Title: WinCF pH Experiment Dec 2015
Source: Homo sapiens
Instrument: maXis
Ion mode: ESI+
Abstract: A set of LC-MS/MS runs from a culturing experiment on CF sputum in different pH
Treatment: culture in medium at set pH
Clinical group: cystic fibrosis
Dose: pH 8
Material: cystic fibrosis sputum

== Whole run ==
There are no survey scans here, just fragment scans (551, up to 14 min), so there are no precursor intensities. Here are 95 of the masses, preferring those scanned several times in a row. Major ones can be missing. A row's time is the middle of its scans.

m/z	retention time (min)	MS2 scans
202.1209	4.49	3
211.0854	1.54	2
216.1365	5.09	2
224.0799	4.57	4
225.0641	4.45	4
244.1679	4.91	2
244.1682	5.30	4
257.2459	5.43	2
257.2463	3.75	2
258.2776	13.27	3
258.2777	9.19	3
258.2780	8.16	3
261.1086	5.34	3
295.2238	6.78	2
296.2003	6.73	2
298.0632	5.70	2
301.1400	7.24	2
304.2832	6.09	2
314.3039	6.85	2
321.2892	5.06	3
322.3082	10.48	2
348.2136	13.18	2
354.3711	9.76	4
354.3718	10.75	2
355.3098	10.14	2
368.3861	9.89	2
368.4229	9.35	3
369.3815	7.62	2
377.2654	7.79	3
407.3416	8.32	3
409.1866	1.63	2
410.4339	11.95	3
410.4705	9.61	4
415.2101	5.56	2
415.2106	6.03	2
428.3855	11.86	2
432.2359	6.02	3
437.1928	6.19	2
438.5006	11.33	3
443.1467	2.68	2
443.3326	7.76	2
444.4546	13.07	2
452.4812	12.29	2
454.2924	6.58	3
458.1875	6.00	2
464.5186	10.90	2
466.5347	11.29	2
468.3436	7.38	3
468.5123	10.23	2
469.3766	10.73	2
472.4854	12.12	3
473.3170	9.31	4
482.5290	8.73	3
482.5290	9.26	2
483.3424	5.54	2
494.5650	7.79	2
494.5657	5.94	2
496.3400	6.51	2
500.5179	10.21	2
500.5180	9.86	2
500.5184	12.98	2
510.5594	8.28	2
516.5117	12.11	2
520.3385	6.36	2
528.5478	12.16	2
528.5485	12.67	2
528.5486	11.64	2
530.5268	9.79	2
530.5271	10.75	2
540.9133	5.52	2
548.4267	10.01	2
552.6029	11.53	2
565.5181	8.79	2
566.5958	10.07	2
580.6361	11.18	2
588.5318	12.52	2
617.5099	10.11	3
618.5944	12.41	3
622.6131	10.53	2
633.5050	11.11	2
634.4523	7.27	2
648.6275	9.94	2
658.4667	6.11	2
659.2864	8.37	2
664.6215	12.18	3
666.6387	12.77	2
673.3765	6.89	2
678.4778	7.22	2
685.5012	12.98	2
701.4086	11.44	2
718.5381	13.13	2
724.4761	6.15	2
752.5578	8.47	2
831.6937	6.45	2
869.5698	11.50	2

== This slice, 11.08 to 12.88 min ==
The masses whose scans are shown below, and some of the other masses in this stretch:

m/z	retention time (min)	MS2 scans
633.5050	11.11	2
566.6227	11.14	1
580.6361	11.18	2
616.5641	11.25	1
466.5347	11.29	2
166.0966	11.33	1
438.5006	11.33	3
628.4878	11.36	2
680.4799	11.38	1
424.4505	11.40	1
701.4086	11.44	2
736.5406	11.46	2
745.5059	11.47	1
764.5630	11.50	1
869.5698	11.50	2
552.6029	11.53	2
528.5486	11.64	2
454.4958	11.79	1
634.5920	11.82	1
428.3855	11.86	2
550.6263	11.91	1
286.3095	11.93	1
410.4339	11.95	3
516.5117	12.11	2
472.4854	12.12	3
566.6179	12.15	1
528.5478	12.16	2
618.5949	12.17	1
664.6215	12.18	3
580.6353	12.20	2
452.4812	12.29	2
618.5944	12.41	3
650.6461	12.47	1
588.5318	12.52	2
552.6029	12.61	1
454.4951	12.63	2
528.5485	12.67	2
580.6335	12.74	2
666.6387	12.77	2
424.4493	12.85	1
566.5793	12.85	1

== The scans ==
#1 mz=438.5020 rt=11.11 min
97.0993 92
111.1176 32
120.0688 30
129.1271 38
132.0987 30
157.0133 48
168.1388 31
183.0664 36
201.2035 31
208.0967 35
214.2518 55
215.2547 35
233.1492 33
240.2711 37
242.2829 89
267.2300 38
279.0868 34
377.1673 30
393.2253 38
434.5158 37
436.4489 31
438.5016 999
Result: Ion formula probably C30H64N+.

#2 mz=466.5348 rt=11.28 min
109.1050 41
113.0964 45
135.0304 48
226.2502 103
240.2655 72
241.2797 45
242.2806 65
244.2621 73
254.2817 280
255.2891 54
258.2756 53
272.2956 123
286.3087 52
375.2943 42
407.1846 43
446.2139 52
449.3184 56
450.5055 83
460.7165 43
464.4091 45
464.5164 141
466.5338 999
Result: Ion formula probably C32H68N+. This scan alone may not settle the call.

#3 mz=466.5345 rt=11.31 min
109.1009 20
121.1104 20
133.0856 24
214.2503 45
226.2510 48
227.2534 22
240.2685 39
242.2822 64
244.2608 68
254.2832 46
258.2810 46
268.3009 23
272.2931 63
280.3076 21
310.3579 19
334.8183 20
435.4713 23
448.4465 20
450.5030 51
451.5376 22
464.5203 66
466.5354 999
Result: Ion formula probably C32H68N+. This scan alone may not settle the call.

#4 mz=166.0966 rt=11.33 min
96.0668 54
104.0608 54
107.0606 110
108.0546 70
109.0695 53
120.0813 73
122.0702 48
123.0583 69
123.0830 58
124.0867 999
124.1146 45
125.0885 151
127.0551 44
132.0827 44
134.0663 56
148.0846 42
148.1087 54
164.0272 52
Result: Likely formula C8H11N3O ([M+H]+, ion C8H12N3O+).
Possible structures for C8H11N3O [M+H]+ (probability):
  CC(=O)Nc1nc(N)ccc1C (in silico): 6%
  CC(=O)Nc1ccc(C)c(N)n1 (in silico): 6%
  CC(=O)Nc1cc(C)cc(N)n1 (in silico): 5%
  something else: 83%
Assigned peaks:
  m/z 107.0606 C6H7N2+ loss of C2H5NO
  m/z 108.0546 C5H6N3+ loss of C3H6O
  m/z 122.0702 C6H8N3+ loss of C2H4O
  m/z 124.0867 C6H10N3+ loss of C2H2O

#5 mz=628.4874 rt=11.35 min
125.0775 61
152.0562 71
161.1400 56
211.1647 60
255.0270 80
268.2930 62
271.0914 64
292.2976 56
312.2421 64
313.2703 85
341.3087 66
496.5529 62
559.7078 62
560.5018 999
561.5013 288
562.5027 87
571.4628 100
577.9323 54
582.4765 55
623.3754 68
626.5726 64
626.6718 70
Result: Low-mass fragments fit 161.1400 C6H17N4O+.

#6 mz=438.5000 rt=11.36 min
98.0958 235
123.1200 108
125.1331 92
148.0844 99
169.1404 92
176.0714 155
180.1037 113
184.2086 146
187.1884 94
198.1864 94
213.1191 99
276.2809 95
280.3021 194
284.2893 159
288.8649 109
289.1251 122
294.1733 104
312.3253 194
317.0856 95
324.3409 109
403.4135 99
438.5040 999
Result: Ion formula probably C30H64N+.

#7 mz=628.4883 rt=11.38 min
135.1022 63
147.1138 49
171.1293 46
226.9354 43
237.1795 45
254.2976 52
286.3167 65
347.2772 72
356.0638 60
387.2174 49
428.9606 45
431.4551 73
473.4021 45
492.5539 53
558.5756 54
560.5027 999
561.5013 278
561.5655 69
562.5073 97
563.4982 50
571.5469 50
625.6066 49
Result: Ion formula probably C39H66NO5+.
Assigned peaks:
  m/z 135.1022 C6H15O3+
  m/z 347.2772 C19H39O5+
  m/z 387.2174 C23H31O5+

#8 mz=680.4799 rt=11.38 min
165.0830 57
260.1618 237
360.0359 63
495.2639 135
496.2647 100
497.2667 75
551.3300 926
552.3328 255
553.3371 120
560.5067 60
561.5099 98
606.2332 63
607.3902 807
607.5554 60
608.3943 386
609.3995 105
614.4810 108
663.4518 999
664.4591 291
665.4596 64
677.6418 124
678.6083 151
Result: [M+NH4]+ of C42H63O4P, probably Tris(2,4-di-tert-butylphenyl)phosphate, CC(C)(C)c1ccc(OP(=O)(Oc2ccc(C(C)(C)C)cc2C(C)(C)C)Oc2ccc(C(C)(C)C)cc2C(C)(C)C)c(C(C)(C)C)c1. Class: Organic phosphoric acids and derivatives. This scan alone may not settle the call.
Possible structures for C42H63O4P [M+NH4]+ (probability):
  Tris(2,4-di-tert-butylphenyl)phosphate, CC(C)(C)c1ccc(OP(=O)(Oc2ccc(C(C)(C)C)cc2C(C)(C)C)Oc2ccc(C(C)(C)C)cc2C(C)(C)C)c(C(C)(C)C)c1: 74%
  something else: 26%
Assigned peaks:
  m/z 495.2639 C30H40O4P+
  m/z 551.3300 C34H48O4P+
  m/z 607.3902 C38H56O4P+ loss of C4H11N
  m/z 663.4518 C42H64O4P+ loss of NH3
  m/z 664.4591 C42H65O4P+•

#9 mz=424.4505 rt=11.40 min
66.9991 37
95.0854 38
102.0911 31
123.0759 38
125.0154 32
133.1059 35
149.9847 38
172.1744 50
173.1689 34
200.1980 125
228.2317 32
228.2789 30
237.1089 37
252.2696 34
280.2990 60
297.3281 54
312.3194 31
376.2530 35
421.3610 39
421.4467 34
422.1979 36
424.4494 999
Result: Ion formula probably C28H58NO+. This scan alone may not settle the call.

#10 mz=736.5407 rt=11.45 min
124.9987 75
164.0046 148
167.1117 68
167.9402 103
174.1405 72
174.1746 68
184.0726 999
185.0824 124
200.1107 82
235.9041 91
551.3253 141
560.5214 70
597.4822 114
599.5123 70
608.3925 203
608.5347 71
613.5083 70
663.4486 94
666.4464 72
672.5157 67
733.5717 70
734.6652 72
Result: A weak lead: PS O-33:0, C39H78NO9P, [M+H]+. This scan alone may not settle the call.
Assigned peaks:
  m/z 124.9987 C2H6O4P+
  m/z 185.0824 C12H11NO+•
  m/z 560.5214 C33H70NO5+
  m/z 597.4822 C32H70O7P+
  m/z 599.5123 C36H72O4P+
  m/z 608.3925 C30H59NO9P+
  m/z 608.5347 C34H75NO5P+
  m/z 672.5157 C34H75NO9P+ loss of C5H4

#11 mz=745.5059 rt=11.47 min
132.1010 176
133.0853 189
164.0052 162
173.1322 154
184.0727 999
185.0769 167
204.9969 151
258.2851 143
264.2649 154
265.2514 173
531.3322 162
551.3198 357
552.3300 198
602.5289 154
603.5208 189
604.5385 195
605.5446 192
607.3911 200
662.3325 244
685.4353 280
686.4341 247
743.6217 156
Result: Losses from the precursor: C3H9N to 686.4341. Low-mass fragments fit 173.1322 C13H17+.

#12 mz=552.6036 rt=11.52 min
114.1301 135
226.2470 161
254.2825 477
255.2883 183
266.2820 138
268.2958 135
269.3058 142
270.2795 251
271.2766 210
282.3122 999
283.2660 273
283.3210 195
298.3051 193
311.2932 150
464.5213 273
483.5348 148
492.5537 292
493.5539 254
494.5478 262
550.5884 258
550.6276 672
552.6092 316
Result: Ion formula probably C37H78NO+. Some main peaks are unassigned, so the spectrum may be mixed.

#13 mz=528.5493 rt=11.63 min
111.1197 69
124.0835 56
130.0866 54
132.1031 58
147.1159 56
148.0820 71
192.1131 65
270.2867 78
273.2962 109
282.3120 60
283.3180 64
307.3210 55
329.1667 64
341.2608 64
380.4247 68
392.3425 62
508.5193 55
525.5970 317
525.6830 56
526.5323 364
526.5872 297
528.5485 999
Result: Ion formula probably C37H70N+. This scan alone may not settle the call.

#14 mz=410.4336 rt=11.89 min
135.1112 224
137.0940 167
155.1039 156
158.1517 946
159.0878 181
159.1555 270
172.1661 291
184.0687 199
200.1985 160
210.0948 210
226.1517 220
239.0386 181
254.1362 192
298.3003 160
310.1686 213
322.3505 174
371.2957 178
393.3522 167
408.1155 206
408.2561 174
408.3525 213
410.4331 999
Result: Ion formula probably C27H56NO+. Some main peaks are unassigned, so the spectrum may be mixed.

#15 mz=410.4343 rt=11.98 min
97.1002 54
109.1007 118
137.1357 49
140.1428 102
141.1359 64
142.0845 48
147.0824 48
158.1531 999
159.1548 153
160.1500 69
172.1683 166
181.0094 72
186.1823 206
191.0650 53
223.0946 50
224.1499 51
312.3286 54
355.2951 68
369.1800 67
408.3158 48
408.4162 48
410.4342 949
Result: Ion formula probably C27H56NO+. This scan alone may not settle the call.
Assigned peaks:
  m/z 97.1002 C7H13+
  m/z 109.1007 C8H13+
  m/z 140.1428 C9H18N+
  m/z 158.1531 C9H20NO+
  m/z 172.1683 C10H22NO+
  m/z 410.4342 C27H56NO+ precursor

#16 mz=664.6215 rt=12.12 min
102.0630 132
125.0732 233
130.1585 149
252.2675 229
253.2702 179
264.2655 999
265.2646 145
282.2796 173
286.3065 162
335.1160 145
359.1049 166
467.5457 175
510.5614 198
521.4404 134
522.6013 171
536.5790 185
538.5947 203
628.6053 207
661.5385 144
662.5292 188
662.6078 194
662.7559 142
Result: Ion formula C42H82NO4+; adduct and structure open. This scan alone may not settle the call. Some main peaks are unassigned, so the spectrum may be mixed.

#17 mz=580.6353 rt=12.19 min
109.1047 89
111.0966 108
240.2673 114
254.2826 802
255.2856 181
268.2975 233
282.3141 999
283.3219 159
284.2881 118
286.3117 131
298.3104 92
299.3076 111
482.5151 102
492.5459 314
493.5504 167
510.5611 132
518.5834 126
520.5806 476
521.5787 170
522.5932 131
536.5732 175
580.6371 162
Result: Ion formula probably C39H82NO+.
Assigned peaks:
  m/z 240.2673 C16H34N+
  m/z 254.2826 C17H36N+
  m/z 268.2975 C18H38N+
  m/z 282.3141 C19H40N+
  m/z 298.3104 C19H40NO+
  m/z 492.5459 C34H70N+ loss of C5H12O
  m/z 510.5611 C34H72NO+ loss of C5H10
  m/z 520.5806 C36H74N+ loss of C3H8O
  m/z 522.5932 C36H76N+ loss of C3H6O
  m/z 536.5732 C36H74NO+ loss of C3H8
  m/z 580.6371 C39H82NO+ precursor

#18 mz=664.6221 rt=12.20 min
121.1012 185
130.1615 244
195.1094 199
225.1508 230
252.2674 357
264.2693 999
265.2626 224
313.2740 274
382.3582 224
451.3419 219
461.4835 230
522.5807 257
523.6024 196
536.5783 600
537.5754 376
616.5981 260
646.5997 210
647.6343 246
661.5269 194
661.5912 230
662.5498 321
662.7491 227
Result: Ion formula C42H82NO4+; adduct and structure open. This scan alone may not settle the call.

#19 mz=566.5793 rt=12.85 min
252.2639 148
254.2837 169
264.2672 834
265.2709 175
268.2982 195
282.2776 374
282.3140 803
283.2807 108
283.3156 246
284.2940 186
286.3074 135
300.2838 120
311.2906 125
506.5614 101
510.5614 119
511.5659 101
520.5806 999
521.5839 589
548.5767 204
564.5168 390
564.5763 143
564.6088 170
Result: Ion formula probably C37H76NO2+. This scan alone may not settle the call.
Assigned peaks:
  m/z 254.2837 C17H36N+
  m/z 264.2672 C18H34N+
  m/z 268.2982 C18H38N+
  m/z 282.2776 C18H36NO+
  m/z 282.3140 C19H40N+
  m/z 284.2940 C18H38NO+
  m/z 286.3074 C18H40NO+
  m/z 506.5614 C35H72N+ loss of C2H4O2
  m/z 510.5614 C34H72NO+ loss of C3H4O
  m/z 520.5806 C36H74N+ loss of CH2O2
  m/z 548.5767 C37H74NO+ loss of H2O

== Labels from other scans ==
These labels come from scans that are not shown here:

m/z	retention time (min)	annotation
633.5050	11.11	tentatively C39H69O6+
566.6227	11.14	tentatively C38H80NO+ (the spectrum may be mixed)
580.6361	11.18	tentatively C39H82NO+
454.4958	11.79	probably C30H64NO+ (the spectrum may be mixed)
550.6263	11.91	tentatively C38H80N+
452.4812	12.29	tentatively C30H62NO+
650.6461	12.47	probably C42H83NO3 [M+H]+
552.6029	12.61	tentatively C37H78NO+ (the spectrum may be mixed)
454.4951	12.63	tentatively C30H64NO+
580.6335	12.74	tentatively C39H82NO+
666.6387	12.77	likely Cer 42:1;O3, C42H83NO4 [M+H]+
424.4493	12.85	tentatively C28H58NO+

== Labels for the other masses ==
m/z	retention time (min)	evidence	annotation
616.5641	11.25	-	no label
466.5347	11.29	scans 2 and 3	tentatively C32H68N+
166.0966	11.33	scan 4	probably C8H11N3O [M+H]+
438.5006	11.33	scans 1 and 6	tentatively C30H64N+
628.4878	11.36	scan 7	tentatively C39H66NO5+
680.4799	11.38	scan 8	likely Tris(2,4-di-tert-butylphenyl)phosphate, C42H63O4P [M+NH4]+, usually a lab contaminant
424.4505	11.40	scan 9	tentatively C28H58NO+
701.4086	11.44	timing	probably [M+K]+ of the molecule that gives 680.4799 (likely Tris(2,4-di-tert-butylphenyl)phosphate), usually a lab contaminant
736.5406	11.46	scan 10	tentatively PS O-33:0, C39H78NO9P [M+H]+
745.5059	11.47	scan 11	no label
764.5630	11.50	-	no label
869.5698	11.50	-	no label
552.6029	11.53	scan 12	tentatively C37H78NO+ (the spectrum may be mixed)
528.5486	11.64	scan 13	tentatively C37H70N+
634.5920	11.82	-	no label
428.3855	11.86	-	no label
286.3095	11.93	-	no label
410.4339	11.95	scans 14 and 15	tentatively C27H56NO+ (the spectrum may be mixed)
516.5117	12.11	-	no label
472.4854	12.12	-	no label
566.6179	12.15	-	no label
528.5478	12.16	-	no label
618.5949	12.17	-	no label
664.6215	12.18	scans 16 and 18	probably C42H82NO4+ (the spectrum may be mixed)
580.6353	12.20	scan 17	tentatively C39H82NO+
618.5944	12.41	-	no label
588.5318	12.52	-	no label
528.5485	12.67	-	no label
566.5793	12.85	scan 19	tentatively C37H76NO2+

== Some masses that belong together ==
- At 11.38 min, 2 masses probably come from one molecule, likely Tris(2,4-di-tert-butylphenyl)phosphate (C42H63O4P), usually a lab contaminant: 680.4799 [M+NH4]+ and 701.4086 [M+K]+.